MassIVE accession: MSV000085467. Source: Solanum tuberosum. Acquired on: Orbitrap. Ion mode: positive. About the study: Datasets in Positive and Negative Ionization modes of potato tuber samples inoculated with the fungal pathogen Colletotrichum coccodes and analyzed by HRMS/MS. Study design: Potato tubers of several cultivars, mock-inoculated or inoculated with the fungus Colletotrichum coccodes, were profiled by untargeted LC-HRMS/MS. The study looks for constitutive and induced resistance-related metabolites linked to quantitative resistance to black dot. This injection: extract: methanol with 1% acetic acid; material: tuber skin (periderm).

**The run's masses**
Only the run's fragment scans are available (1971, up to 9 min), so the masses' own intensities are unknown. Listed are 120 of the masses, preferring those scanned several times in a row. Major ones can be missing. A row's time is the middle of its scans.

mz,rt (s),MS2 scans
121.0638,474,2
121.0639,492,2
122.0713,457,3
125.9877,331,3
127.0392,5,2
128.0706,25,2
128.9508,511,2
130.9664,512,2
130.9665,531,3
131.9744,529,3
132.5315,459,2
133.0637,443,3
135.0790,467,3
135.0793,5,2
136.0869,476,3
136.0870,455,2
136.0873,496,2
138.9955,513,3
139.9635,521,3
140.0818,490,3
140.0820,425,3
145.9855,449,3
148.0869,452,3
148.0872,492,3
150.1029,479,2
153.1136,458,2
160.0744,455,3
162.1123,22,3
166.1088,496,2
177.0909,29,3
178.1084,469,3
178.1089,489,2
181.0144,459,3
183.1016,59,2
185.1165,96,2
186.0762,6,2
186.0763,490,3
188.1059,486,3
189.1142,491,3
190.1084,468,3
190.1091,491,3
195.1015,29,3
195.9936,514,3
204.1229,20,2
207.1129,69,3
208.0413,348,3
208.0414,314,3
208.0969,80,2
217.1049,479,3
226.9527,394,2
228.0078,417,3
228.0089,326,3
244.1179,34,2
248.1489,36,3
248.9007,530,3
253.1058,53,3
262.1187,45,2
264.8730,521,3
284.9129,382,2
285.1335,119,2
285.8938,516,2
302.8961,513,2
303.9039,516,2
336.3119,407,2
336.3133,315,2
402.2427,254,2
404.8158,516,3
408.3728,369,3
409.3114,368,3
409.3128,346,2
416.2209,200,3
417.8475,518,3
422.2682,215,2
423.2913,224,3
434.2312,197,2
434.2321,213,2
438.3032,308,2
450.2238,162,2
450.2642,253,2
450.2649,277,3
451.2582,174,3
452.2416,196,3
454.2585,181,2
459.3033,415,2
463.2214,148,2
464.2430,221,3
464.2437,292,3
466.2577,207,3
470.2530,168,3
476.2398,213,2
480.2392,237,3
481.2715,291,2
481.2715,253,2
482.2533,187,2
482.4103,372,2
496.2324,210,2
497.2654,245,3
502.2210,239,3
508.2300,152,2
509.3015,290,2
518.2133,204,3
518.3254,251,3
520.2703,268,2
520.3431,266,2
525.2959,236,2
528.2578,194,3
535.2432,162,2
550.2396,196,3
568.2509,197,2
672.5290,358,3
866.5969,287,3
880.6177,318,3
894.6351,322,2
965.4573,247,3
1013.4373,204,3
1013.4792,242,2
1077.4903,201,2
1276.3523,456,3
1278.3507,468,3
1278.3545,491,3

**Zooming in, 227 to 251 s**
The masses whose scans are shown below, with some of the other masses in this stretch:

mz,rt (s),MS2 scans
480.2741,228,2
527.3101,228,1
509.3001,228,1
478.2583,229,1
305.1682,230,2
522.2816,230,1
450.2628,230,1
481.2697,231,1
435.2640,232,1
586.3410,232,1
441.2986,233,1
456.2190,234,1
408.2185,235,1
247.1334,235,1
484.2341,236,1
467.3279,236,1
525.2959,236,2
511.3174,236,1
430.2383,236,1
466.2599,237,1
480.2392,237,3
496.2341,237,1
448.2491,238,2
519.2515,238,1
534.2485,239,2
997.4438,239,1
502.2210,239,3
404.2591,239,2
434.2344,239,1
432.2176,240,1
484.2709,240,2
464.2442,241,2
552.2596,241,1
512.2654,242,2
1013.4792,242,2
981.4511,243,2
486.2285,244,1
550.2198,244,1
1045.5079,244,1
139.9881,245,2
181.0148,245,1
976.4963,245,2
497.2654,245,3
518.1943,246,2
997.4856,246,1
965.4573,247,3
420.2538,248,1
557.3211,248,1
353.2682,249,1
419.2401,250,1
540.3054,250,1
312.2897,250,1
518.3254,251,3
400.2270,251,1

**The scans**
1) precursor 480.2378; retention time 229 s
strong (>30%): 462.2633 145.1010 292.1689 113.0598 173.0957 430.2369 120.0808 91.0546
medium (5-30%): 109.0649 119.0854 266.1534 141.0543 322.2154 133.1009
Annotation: Ion formula probably C28H34NO6+. Estimated probability 0.76.
Fragment ions:
  91.0546 C7H7+
  109.0649 C7H9O+
  113.0598 C6H9O2+
  119.0854 C9H11+
  120.0808 C8H10N+
  133.1009 C10H13+
  141.0543 C7H9O3+
  145.1010 C11H13+
  173.0957 C12H13O+
  266.1534 C18H20NO+
  292.1689 C20H22NO+ (loss of C8H12O5)

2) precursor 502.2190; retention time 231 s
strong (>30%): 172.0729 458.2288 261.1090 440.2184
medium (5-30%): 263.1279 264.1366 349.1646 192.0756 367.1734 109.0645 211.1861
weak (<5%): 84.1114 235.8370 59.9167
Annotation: C28H33NNaO6+; most likely C28H33NO6 as [M+Na]+. No structure assigned. A better scan would help confirm this. Estimated probability 0.88.
Fragment ions:
  109.0645 C7H9O+
  172.0729 C9H11NNaO+
  261.1090 C13H18NaO4+
  264.1366 C16H19NNaO+
  458.2288 C27H33NNaO4+ (loss of CO2)
Candidates for C28H33NO6 [M+Na]+, with the chance of each:
  CC1C=COC(=O)OC23C(O)=NC(Cc4ccccc4)C2C(C)C2(C)OC2C3C=CCC(C)C1=O (0.08)
  CC1=C(C)C2C(Cc3ccccc3)NC(=O)C23OC(=O)OC=CC(C)C(=O)C(C)CC=CC3C1O (in silico) (0.03)
  other (0.89)

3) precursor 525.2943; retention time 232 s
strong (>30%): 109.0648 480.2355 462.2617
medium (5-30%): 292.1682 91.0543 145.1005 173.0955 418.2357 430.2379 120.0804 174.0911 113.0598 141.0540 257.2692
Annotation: Ion formula probably C30H41N2O6+. A better scan would help confirm this. Estimated probability 0.76.
Fragment ions:
  91.0543 C7H7+
  109.0648 C7H9O+
  113.0598 C6H9O2+
  120.0804 C8H10N+
  173.0955 C12H13O+
  174.0911 C11H12NO+
  292.1682 C17H24O4+•
  418.2357 C24H34O6+•
  430.2379 C28H32NO3+

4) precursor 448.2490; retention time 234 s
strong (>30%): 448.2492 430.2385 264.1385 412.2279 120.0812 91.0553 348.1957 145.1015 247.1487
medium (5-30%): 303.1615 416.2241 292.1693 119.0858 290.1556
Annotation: The ion is C28H34NO4+. Estimated probability 0.99.
Fragment ions:
  91.0553 C7H7+
  119.0858 C9H11+
  120.0812 C8H10N+
  145.1015 C11H13+
  247.1487 C19H19+
  264.1385 C18H18NO+ (loss of C10H16O3)
  290.1556 C20H20NO+ (loss of C8H14O3)
  292.1693 C20H22NO+ (loss of C8H12O3)
  303.1615 C18H23O4+ (loss of C10H11N)
  348.1957 C23H26NO2+ (loss of C5H8O2)
  412.2279 C28H30NO2+ (loss of 2 H2O)
  416.2241 C27H30NO3+ (loss of CH4O)
  430.2385 C28H32NO3+ (loss of H2O)
  448.2492 C28H34NO4+ precursor

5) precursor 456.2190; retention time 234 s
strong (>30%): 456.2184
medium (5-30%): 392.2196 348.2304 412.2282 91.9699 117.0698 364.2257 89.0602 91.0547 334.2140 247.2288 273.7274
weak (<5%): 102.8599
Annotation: Small ions: 117.0698 C9H9+, 91.0547 C7H7+, 89.0602 C4H9O2+. Possible markers: 91.0547 (benzyl or tropylium), 89.0602 (polyethylene glycol unit). No confident formula. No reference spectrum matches.

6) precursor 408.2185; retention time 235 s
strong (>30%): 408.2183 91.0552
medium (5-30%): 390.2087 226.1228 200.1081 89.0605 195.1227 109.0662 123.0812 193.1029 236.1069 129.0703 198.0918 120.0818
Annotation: C25H30NO4+; most likely C25H29NO4 as [M+H]+. No structure assigned. Estimated probability 0.84.
Fragment ions:
  91.0552 C7H7+
  109.0662 C7H9O+
  120.0818 C8H10N+
  123.0812 C8H11O+
  129.0703 C10H9+
  193.1029 C15H13+
  198.0918 C13H12NO+
  200.1081 C13H14NO+
  226.1228 C15H16NO+ (loss of C10H14O3)
  236.1069 C16H14NO+ (loss of C9H16O3)
  390.2087 C25H28NO3+ (loss of H2O)
  408.2183 C25H30NO4+ precursor

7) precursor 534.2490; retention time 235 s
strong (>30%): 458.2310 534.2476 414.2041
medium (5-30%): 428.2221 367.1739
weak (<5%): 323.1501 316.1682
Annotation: C29H37NNaO7+; most likely C29H37NO7 as [M+Na]+. No structure assigned. Estimated probability 0.98.
Fragment ions:
  316.1682 C20H23NNaO+
  323.1501 C17H23O6+
  414.2041 C25H29NNaO3+ (loss of C4H8O4)
  534.2476 C29H37NNaO7+ precursor

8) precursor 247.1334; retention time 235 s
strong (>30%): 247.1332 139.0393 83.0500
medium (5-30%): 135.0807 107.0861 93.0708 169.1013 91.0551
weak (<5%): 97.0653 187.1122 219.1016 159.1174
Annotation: The ion is C15H19O3+. Estimated probability 1.00.
Fragment ions:
  83.0500 C5H7O+ (loss of C10H12O2)
  91.0551 C7H7+ (loss of C8H12O3)
  93.0708 C7H9+ (loss of C8H10O3)
  97.0653 C6H9O+ (loss of C9H10O2)
  107.0861 C8H11+ (loss of C7H8O3)
  135.0807 C9H11O+ (loss of C6H8O2)
  139.0393 C7H7O3+ (loss of C8H12)
  159.1174 C12H15+ (loss of C3H4O3)
  169.1013 C13H13+ (loss of C2H6O3)
  187.1122 C13H15O+ (loss of C2H4O2)
  219.1016 C13H15O3+ (loss of C2H4)
  247.1332 C15H19O3+ precursor

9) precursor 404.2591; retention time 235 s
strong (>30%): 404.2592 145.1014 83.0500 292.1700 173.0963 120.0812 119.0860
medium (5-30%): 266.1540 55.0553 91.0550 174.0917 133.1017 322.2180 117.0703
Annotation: The ion is C27H34NO2+. Possibly formed in the source. Estimated probability 0.93.
Fragment ions:
  55.0553 C4H7+
  83.0500 C5H7O+
  91.0550 C7H7+
  117.0703 C9H9+
  119.0860 C9H11+
  120.0812 C8H10N+
  133.1017 C10H13+
  145.1014 C11H13+
  173.0963 C12H13O+
  174.0917 C11H12NO+
  266.1540 C18H20NO+ (loss of C9H14O)
  292.1700 C20H22NO+ (loss of C7H12O)
  322.2180 C22H28NO+ (loss of C5H6O)
  404.2592 C27H34NO2+ precursor

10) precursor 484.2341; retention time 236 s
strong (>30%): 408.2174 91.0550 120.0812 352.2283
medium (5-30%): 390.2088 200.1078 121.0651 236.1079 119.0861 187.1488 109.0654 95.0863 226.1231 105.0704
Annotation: The ion is C27H34NO7+. Estimated probability 0.98.
Fragment ions:
  91.0550 C7H7+
  95.0863 C7H11+
  105.0704 C8H9+
  109.0654 C7H9O+
  119.0861 C9H11+
  120.0812 C8H10N+
  121.0651 C8H9O+
  187.1488 C14H19+
  200.1078 C13H14NO+
  226.1231 C15H16NO+
  236.1079 C16H14NO+
  352.2283 C23H30NO2+ (loss of C4H4O5)
  390.2088 C25H28NO3+ (loss of C2H6O4)
  408.2174 C25H30NO4+ (loss of C2H4O3)

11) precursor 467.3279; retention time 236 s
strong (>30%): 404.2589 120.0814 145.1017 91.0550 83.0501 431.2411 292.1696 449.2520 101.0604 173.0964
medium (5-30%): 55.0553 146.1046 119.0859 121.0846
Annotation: Ion formula probably C29H43N2O3+. Estimated probability 0.63.
Fragment ions:
  55.0553 C4H7+
  83.0501 C5H7O+
  91.0550 C7H7+
  101.0604 C5H9O2+
  119.0859 C9H11+
  120.0814 C8H10N+
  145.1017 C11H13+
  173.0964 C12H13O+
  292.1696 C20H22NO+ (loss of C9H21NO2)
  404.2589 C27H34NO2+

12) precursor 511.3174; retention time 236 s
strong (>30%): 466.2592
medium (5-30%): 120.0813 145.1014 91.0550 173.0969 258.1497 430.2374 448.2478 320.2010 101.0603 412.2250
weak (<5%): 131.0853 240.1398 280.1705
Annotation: Precursor loses C2H7N to 466.2592. Small ions: 145.1014 C11H13+, 120.0813 C8H10N+, 101.0603 C5H9O2+, 91.0550 C7H7+. Possible markers: 120.0813 (phenylalanine immonium). Candidate ion formulas, none certain: C30H43N2O5+, score 0.22. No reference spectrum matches.

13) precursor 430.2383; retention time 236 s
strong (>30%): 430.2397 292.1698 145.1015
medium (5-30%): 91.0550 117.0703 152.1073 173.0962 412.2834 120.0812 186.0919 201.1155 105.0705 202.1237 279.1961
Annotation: Ion formula probably C28H32NO3+. Estimated probability 0.51.
Fragment ions:
  91.0550 C7H7+
  105.0705 C8H9+
  117.0703 C9H9+
  120.0812 C8H10N+
  145.1015 C11H13+
  152.1073 C9H14NO+
  173.0962 C12H13O+
  186.0919 C12H12NO+
  201.1155 C13H15NO+•
  202.1237 C13H16NO+
  292.1698 C20H22NO+ (loss of C8H10O2)
  430.2397 C28H32NO3+ precursor

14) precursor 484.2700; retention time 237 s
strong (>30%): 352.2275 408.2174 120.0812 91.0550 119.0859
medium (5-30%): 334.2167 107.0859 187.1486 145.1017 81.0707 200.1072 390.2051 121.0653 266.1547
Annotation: C28H38NO6+; most likely C28H37NO6 as [M+H]+. No structure assigned. Estimated probability 0.84.
Fragment ions:
  81.0707 C6H9+
  91.0550 C7H7+
  107.0859 C8H11+
  119.0859 C9H11+
  120.0812 C8H10N+
  121.0653 C8H9O+
  145.1017 C11H13+
  187.1486 C14H19+
  200.1072 C13H14NO+
  266.1547 C18H20NO+
  334.2167 C23H28NO+ (loss of C5H10O5)
  352.2275 C23H30NO2+ (loss of C5H8O4)
  408.2174 C25H30NO4+ (loss of C3H8O2)

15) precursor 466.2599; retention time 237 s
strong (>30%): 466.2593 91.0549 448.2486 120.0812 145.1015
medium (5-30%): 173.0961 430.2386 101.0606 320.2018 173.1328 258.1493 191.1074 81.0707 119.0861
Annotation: Ion formula probably C28H36NO5+. Possibly formed in the source. Estimated probability 0.70.
Fragment ions:
  81.0707 C6H9+
  91.0549 C7H7+
  101.0606 C5H9O2+
  119.0861 C9H11+
  120.0812 C8H10N+
  145.1015 C11H13+
  173.0961 C12H13O+
  173.1328 C13H17+
  191.1074 C12H15O2+
  258.1493 C16H20NO2+
  320.2018 C22H26NO+ (loss of C6H10O4)
  430.2386 C28H32NO3+ (loss of 2 H2O)
  448.2486 C28H34NO4+ (loss of H2O)
  466.2593 C28H36NO5+ precursor

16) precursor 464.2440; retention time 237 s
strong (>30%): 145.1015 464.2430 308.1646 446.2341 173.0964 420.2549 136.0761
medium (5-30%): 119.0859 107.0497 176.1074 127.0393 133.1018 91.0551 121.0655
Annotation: C28H34NO5+; most likely C28H33NO5 as [M+H]+. No structure assigned. Estimated probability 0.75. Likely class: Isoindoles and derivatives.
Fragment ions:
  91.0551 C7H7+
  107.0497 C7H7O+
  119.0859 C9H11+
  121.0655 C8H9O+
  127.0393 C6H7O3+
  133.1018 C10H13+
  136.0761 C8H10NO+
  145.1015 C11H13+
  173.0964 C12H13O+
  176.1074 C11H14NO+
  308.1646 C20H22NO2+ (loss of C8H12O3)
  420.2549 C27H34NO3+ (loss of CO2)
  446.2341 C28H32NO4+ (loss of H2O)
  464.2430 C28H34NO5+ precursor

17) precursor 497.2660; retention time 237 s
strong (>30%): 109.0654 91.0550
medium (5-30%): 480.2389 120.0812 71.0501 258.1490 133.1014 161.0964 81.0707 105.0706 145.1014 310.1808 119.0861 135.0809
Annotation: C28H37N2O6+; most likely C28H33NO6 as [M+NH4]+. No structure assigned. Estimated probability 0.99.
Fragment ions:
  71.0501 C4H7O+
  81.0707 C6H9+
  91.0550 C7H7+
  105.0706 C8H9+
  109.0654 C7H9O+
  119.0861 C9H11+
  120.0812 C8H10N+
  133.1014 C10H13+
  135.0809 C9H11O+
  145.1014 C11H13+
  161.0964 C11H13O+
  258.1490 C16H20NO2+
  310.1808 C20H24NO2+ (loss of C8H13NO4)
  480.2389 C28H34NO6+ (loss of NH3)
Candidates for C28H33NO6 [M+NH4]+, with the chance of each:
  CC1C=COC(=O)OC23C(O)=NC(Cc4ccccc4)C2C(C)C2(C)OC2C3C=CCC(C)C1=O (0.28)
  other (0.72)

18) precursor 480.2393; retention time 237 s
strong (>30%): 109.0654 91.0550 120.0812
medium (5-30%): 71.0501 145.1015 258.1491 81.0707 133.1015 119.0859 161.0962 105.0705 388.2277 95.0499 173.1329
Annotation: Comes out with scan 2, and together they fit one molecule, C28H33NO6, as [M+Na]+ there and [M+H]+ here. The ion is then C28H34NO6+.
Fragment ions:
  71.0501 C4H7O+
  81.0707 C6H9+
  91.0550 C7H7+
  95.0499 C6H7O+
  105.0705 C8H9+
  109.0654 C7H9O+
  119.0859 C9H11+
  120.0812 C8H10N+
  133.1015 C10H13+
  145.1015 C11H13+
  161.0962 C11H13O+
  173.1329 C13H17+
  258.1491 C16H20NO2+
  388.2277 C26H30NO2+ (loss of C2H4O4)
Candidates, with the chance of each:
  CC1CC=CC2C3OC3(C)C(C)C3C(Cc4ccccc4)NC(=O)C23OC(=O)OCCC(C)(O)C1=O as [M+H-H2O]+ (0.10)
  CC1C=COC(=O)OC23C(O)=NC(Cc4ccccc4)C2C(C)C2(C)OC2C3C=CCC(C)C1=O as [M+H]+ (0.07)
  other (0.83)

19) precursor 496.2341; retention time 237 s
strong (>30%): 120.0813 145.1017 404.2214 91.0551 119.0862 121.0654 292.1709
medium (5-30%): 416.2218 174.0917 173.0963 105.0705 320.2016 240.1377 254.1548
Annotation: C28H34NO7+; most likely C28H33NO7 as [M+H]+. No structure assigned. Estimated probability 0.77.
Fragment ions:
  91.0551 C7H7+
  105.0705 C8H9+
  119.0862 C9H11+
  120.0813 C8H10N+
  121.0654 C8H9O+
  145.1017 C11H13+
  173.0963 C12H13O+
  174.0917 C11H12NO+
  240.1377 C16H18NO+
  254.1548 C17H20NO+
  292.1709 C20H22NO+
  320.2016 C22H26NO+ (loss of C6H8O6)
  404.2214 C26H30NO3+ (loss of C2H4O4)
  416.2218 C27H30NO3+ (loss of CH4O4)
Candidates for C28H33NO7 [M+H]+, with the chance of each:
  Cytochalasine, CC1CC=CC2C3OC3(C)C(C)C3C(Cc4ccccc4)NC(=O)C23OC(=O)OC=CC(C)(O)C1=O (0.14)
  CC1=C(C)C2C(Cc3ccccc3)NC(=O)C23OC(=O)OC=CC(C)(O)C(=O)C(C)CC=CC3C1O (0.12)
  other (0.74)

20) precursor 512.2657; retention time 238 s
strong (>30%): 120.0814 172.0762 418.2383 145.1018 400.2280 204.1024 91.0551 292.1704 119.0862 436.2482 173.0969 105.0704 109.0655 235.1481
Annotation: Comes out with scan 7, and the two masses fit one molecule, C29H37NO7, as [M+Na]+ there and [M+H]+ here. That would make the ion C29H38NO7+.
Fragment ions:
  91.0551 C7H7+
  105.0704 C8H9+
  109.0655 C7H9O+
  119.0862 C9H11+
  120.0814 C8H10N+
  145.1018 C11H13+
  172.0762 C11H10NO+
  173.0969 C12H13O+
  204.1024 C12H14NO2+
  235.1481 C18H19+
  292.1704 C20H22NO+
  400.2280 C27H30NO2+
  418.2383 C27H32NO3+ (loss of C2H6O4)
  436.2482 C27H34NO4+ (loss of C2H4O3)

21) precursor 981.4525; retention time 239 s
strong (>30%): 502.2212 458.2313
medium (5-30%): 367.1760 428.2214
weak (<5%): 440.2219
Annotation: Appears at about the same time as scan 2, and the two masses fit one molecule, C28H33NO6, as [M+Na]+ there and [2M+Na]+ here. The ion is then C56H66N2NaO12+.

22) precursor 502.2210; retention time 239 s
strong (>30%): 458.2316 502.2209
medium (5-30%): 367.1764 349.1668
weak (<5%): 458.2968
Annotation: C28H33NNaO6+; most likely C28H33NO6 as [M+Na]+. No structure assigned. Estimated probability 0.99. Likely class: Isoindoles and derivatives.
Fragment ions:
  349.1668 C19H25O6+ (loss of C9H8NNa)
  367.1764 C20H26NNaO4+•
  458.2316 C27H33NNaO4+ (loss of CO2)
  502.2209 C28H33NNaO6+ precursor
Candidates for C28H33NO6 [M+Na]+, with the chance of each:
  CC1C=COC(=O)OC23C(O)=NC(Cc4ccccc4)C2C(C)C2(C)OC2C3C=CCC(C)C1=O (0.09)
  CC1=C(C)C2C(Cc3ccccc3)NC(=O)C23OC(=O)OC=CC(C)C(=O)C(C)CC=CC3C1O (in silico) (0.03)
  other (0.88)

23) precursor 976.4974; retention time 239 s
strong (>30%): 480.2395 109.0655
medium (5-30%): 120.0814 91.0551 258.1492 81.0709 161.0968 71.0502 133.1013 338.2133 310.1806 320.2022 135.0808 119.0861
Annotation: Elutes with scan 17, and together they fit one molecule, C28H33NO6, as [M+NH4]+ there and [2M+NH4]+ here. The ion is then C56H70N3O12+.
Fragment ions:
  71.0502 C4H7O+
  81.0709 C6H9+
  91.0551 C7H7+
  109.0655 C7H9O+
  119.0861 C9H11+
  120.0814 C8H10N+
  133.1013 C10H13+
  135.0808 C9H11O+
  161.0968 C11H13O+
  258.1492 C16H20NO2+
  310.1806 C20H24NO2+
  320.2022 C22H26NO+
  338.2133 C22H28NO2+
  480.2395 C28H34NO6+

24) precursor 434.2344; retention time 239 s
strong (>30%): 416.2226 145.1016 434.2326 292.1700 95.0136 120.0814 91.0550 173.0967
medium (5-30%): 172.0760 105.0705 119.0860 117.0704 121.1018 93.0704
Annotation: The ion is C27H32NO4+. Possibly formed in the source. Estimated probability 1.00.
Fragment ions:
  91.0550 C7H7+
  93.0704 C7H9+
  95.0136 C5H3O2+
  105.0705 C8H9+
  117.0704 C9H9+
  119.0860 C9H11+
  120.0814 C8H10N+
  121.1018 C9H13+
  145.1016 C11H13+
  172.0760 C11H10NO+
  173.0967 C12H13O+
  292.1700 C20H22NO+ (loss of C7H10O3)
  416.2226 C27H30NO3+ (loss of H2O)
  434.2326 C27H32NO4+ precursor

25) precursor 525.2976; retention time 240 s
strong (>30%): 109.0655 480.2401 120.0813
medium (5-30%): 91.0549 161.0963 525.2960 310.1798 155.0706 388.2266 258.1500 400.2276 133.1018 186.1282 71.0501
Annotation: Ion formula probably C30H41N2O6+. Estimated probability 0.78.
Fragment ions:
  71.0501 C4H7O+
  91.0549 C7H7+
  109.0655 C7H9O+
  120.0813 C8H10N+
  133.1018 C10H13+
  155.0706 C8H11O3+
  161.0963 C11H13O+
  186.1282 C13H16N+
  258.1500 C16H20NO2+
  310.1798 C20H24NO2+
  388.2266 C26H30NO2+ (loss of C4H11NO4)
  400.2276 C27H30NO2+
  480.2401 C28H34NO6+ (loss of C2H7N)
  525.2960 C30H41N2O6+ precursor

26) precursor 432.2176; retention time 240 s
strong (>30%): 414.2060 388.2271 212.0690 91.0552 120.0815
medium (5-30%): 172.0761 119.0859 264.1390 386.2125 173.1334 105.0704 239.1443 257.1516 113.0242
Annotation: The ion is C27H30NO4+. Estimated probability 0.94.
Fragment ions:
  91.0552 C7H7+
  105.0704 C8H9+
  113.0242 C5H5O3+
  119.0859 C9H11+
  120.0815 C8H10N+
  172.0761 C11H10NO+
  173.1334 C13H17+
  239.1443 C17H19O+ (loss of C10H11NO3)
  264.1390 C18H18NO+ (loss of C9H12O3)
  386.2125 C26H28NO2+ (loss of CH2O2)
  388.2271 C26H30NO2+ (loss of CO2)
  414.2060 C27H28NO3+ (loss of H2O)

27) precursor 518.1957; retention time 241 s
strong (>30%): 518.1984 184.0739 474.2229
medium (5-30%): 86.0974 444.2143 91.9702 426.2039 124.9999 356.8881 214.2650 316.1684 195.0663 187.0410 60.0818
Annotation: Elutes with scan 17, and together they fit one molecule, C28H33NO6, as [M+NH4]+ there and [M+K]+ here. Going by this scan only: Small ions: 86.0974 C5H12N+, 60.0818 C3H10N+. No confident formula. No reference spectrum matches.

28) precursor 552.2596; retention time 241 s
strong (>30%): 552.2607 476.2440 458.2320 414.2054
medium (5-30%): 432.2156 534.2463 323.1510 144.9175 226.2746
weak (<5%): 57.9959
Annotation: Candidate ion formulas, none certain: C24H43NO11P+, score 0.27. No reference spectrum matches.

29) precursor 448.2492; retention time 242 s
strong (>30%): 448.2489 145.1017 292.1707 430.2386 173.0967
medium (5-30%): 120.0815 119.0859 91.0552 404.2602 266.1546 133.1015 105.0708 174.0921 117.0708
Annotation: The ion is C28H34NO4+. Estimated probability 1.00.
Fragment ions:
  91.0552 C7H7+
  105.0708 C8H9+
  117.0708 C9H9+
  119.0859 C9H11+
  120.0815 C8H10N+
  133.1015 C10H13+
  145.1017 C11H13+
  173.0967 C12H13O+
  174.0921 C11H12NO+
  266.1546 C18H20NO+ (loss of C10H14O3)
  292.1707 C20H22NO+ (loss of C8H12O3)
  404.2602 C27H34NO2+ (loss of CO2)
  430.2386 C28H32NO3+ (loss of H2O)
  448.2489 C28H34NO4+ precursor

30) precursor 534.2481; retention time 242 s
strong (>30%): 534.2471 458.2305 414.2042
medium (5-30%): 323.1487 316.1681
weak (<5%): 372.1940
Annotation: C29H37NNaO7+; most likely C29H37NO7 as [M+Na]+. No structure assigned. Estimated probability 0.98.
Fragment ions:
  316.1681 C20H23NNaO+
  372.1940 C23H27NNaO2+ (loss of C6H10O5)
  414.2042 C25H29NNaO3+ (loss of C4H8O4)
  458.2305 C27H33NNaO4+ (loss of C2H4O3)
  534.2471 C29H37NNaO7+ precursor

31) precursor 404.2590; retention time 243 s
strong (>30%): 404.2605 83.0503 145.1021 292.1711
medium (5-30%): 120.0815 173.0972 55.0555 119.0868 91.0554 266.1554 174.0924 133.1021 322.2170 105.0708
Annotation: The ion is C27H34NO2+. Possibly formed in the source. Estimated probability 0.93.
Fragment ions:
  83.0503 C5H7O+
  91.0554 C7H7+
  105.0708 C8H9+
  119.0868 C9H11+
  120.0815 C8H10N+
  133.1021 C10H13+
  145.1021 C11H13+
  173.0972 C12H13O+
  174.0924 C11H12NO+
  266.1554 C18H20NO+ (loss of C9H14O)
  292.1711 C20H22NO+ (loss of C7H12O)
  322.2170 C22H28NO+ (loss of C5H6O)
  404.2605 C27H34NO2+ precursor

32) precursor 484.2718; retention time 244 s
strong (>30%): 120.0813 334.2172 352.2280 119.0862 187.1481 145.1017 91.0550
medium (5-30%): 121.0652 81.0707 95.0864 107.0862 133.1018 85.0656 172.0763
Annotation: C28H38NO6+; most likely C28H37NO6 as [M+H]+. No structure assigned. Estimated probability 0.84.
Fragment ions:
  81.0707 C6H9+
  85.0656 C5H9O+
  91.0550 C7H7+
  95.0864 C7H11+
  107.0862 C8H11+
  119.0862 C9H11+
  120.0813 C8H10N+
  121.0652 C8H9O+
  133.1018 C10H13+
  145.1017 C11H13+
  172.0763 C11H10NO+
  187.1481 C14H19+
  334.2172 C23H28NO+ (loss of C5H10O5)
  352.2280 C23H30NO2+ (loss of C5H8O4)

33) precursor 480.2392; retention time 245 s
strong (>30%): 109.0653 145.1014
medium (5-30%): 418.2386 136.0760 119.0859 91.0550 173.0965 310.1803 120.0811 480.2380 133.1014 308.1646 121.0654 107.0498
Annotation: This mass peaks at the same time as that of scan 2, and together they fit one molecule, C28H33NO6, as [M+Na]+ there and [M+H]+ here. So this ion is probably C28H34NO6+.
Fragment ions:
  91.0550 C7H7+
  107.0498 C7H7O+
  109.0653 C7H9O+
  119.0859 C9H11+
  120.0811 C8H10N+
  121.0654 C8H9O+
  133.1014 C10H13+
  136.0760 C8H10NO+
  145.1014 C11H13+
  173.0965 C12H13O+
  308.1646 C20H22NO2+ (loss of C8H12O4)
  310.1803 C20H24NO2+ (loss of C8H10O4)
  418.2386 C27H32NO3+ (loss of CH2O3)
  480.2380 C28H34NO6+ precursor

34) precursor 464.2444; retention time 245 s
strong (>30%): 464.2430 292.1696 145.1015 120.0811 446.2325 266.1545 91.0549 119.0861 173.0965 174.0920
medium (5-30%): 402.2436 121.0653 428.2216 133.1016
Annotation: The ion is C28H34NO5+. Estimated probability 1.00.
Fragment ions:
  91.0549 C7H7+
  119.0861 C9H11+
  120.0811 C8H10N+
  121.0653 C8H9O+
  133.1016 C10H13+
  145.1015 C11H13+
  173.0965 C12H13O+
  174.0920 C11H12NO+
  266.1545 C18H20NO+ (loss of C10H14O4)
  292.1696 C20H22NO+ (loss of C8H12O4)
  402.2436 C27H32NO2+ (loss of CH2O3)
  428.2216 C28H30NO3+ (loss of 2 H2O)
  446.2325 C28H32NO4+ (loss of H2O)
  464.2430 C28H34NO5+ precursor
Candidates for C28H33NO5 [M+H]+, with the chance of each:
  cytochalasin Z16, CC1=CC2C=CCC(C)C(=O)C(C)C=COC(=O)OC23C(=O)NC(Cc2ccccc2)C3C1C (0.04)
  CC1=CCC(=O)OC23C(=O)NC(Cc4ccccc4)C2C(C)C(C)=CC3C=CCC(C)(O)C1=O (in silico) (0.03)
  CC1=CC2C=CCC(C)C(=O)C(C)(O)C=CC(=O)OC23C(=O)NC(Cc2ccccc2)C3C1C (in silico) (0.03)
  other (0.90)

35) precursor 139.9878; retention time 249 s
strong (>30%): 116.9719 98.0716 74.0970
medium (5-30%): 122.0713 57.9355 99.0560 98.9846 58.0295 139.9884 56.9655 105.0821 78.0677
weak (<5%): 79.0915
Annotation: Likely inorganic or metal-containing ion. A better scan would help confirm this. Estimated probability 0.71.

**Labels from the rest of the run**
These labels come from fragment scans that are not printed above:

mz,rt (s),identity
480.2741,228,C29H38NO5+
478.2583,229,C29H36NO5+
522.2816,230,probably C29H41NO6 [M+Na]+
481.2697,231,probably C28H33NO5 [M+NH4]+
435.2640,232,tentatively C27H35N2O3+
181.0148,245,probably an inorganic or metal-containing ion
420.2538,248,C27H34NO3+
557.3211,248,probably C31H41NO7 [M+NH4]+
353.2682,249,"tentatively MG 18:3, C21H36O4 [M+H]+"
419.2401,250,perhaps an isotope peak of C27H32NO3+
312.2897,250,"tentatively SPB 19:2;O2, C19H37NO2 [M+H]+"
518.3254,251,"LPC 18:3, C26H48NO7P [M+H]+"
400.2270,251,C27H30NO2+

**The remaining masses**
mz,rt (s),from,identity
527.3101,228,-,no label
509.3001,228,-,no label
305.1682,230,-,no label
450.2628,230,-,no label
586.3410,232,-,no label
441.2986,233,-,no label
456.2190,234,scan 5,no label
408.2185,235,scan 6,probably C25H29NO4 [M+H]+
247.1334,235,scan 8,C15H19O3+
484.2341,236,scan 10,C27H34NO7+
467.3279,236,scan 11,tentatively C29H43N2O3+
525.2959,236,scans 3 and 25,tentatively C30H41N2O6+
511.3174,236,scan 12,no label
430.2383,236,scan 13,tentatively C28H32NO3+
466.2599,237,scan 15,tentatively C28H36NO5+
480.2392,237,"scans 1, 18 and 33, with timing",probably [M+H]+ of the molecule that gives 502.2210 (C28H33NO6)
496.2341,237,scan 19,probably C28H33NO7 [M+H]+
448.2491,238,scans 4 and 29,C28H34NO4+
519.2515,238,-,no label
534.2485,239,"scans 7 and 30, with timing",probably [M+Na]+ of the molecule that gives 512.2654 (C29H37NO7)
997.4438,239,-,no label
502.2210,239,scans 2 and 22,probably C28H33NO6 [M+Na]+
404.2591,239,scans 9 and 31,C27H34NO2+
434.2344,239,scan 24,C27H32NO4+
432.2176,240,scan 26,C27H30NO4+
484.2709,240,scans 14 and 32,probably C28H37NO6 [M+H]+
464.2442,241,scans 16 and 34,probably C28H33NO5 [M+H]+
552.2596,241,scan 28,no label
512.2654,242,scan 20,probably C29H37NO7 [M+H]+
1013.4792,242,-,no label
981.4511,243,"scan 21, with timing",probably [2M+Na]+ of the molecule that gives 497.2654 (C28H33NO6)
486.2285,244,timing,probably [M+Na]+ of the molecule that gives 464.2442 (C28H33NO5)
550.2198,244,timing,probably [M+K]+ of the molecule that gives 512.2654 (C29H37NO7)
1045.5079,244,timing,probably [2M+Na]+ of the molecule that gives 512.2654 (C29H37NO7)
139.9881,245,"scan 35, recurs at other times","probably an inorganic or metal-containing ion (perhaps background, or a peak's tail)"
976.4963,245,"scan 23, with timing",probably [2M+NH4]+ of the molecule that gives 497.2654 (C28H33NO6)
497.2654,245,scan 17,probably C28H33NO6 [M+NH4]+
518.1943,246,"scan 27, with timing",probably [M+K]+ of the molecule that gives 497.2654 (C28H33NO6)
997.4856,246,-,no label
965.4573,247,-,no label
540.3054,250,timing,probably [M+Na]+ of the molecule that gives 518.3254 (LPC 18:3)

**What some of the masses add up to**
- At 239 s, 2 masses probably come from one molecule, C28H33NO6: 502.2210 [M+Na]+ and 480.2392 [M+H]+.
- At 241 s, 2 masses probably come from one molecule, C28H33NO5: 464.2442 [M+H]+ and 486.2285 [M+Na]+.
- At 242 s, 4 masses probably come from one molecule, C29H37NO7: 512.2654 [M+H]+, 534.2485 [M+Na]+, 550.2198 [M+K]+ and 1045.5079 [2M+Na]+.
- At 245 s, 4 masses probably come from one molecule, C28H33NO6: 497.2654 [M+NH4]+, 518.1943 [M+K]+, 981.4511 [2M+Na]+ and 976.4963 [2M+NH4]+.
- At 251 s, 2 masses probably come from one molecule, LPC 18:3 (C26H48NO7P): 518.3254 [M+H]+ and 540.3054 [M+Na]+.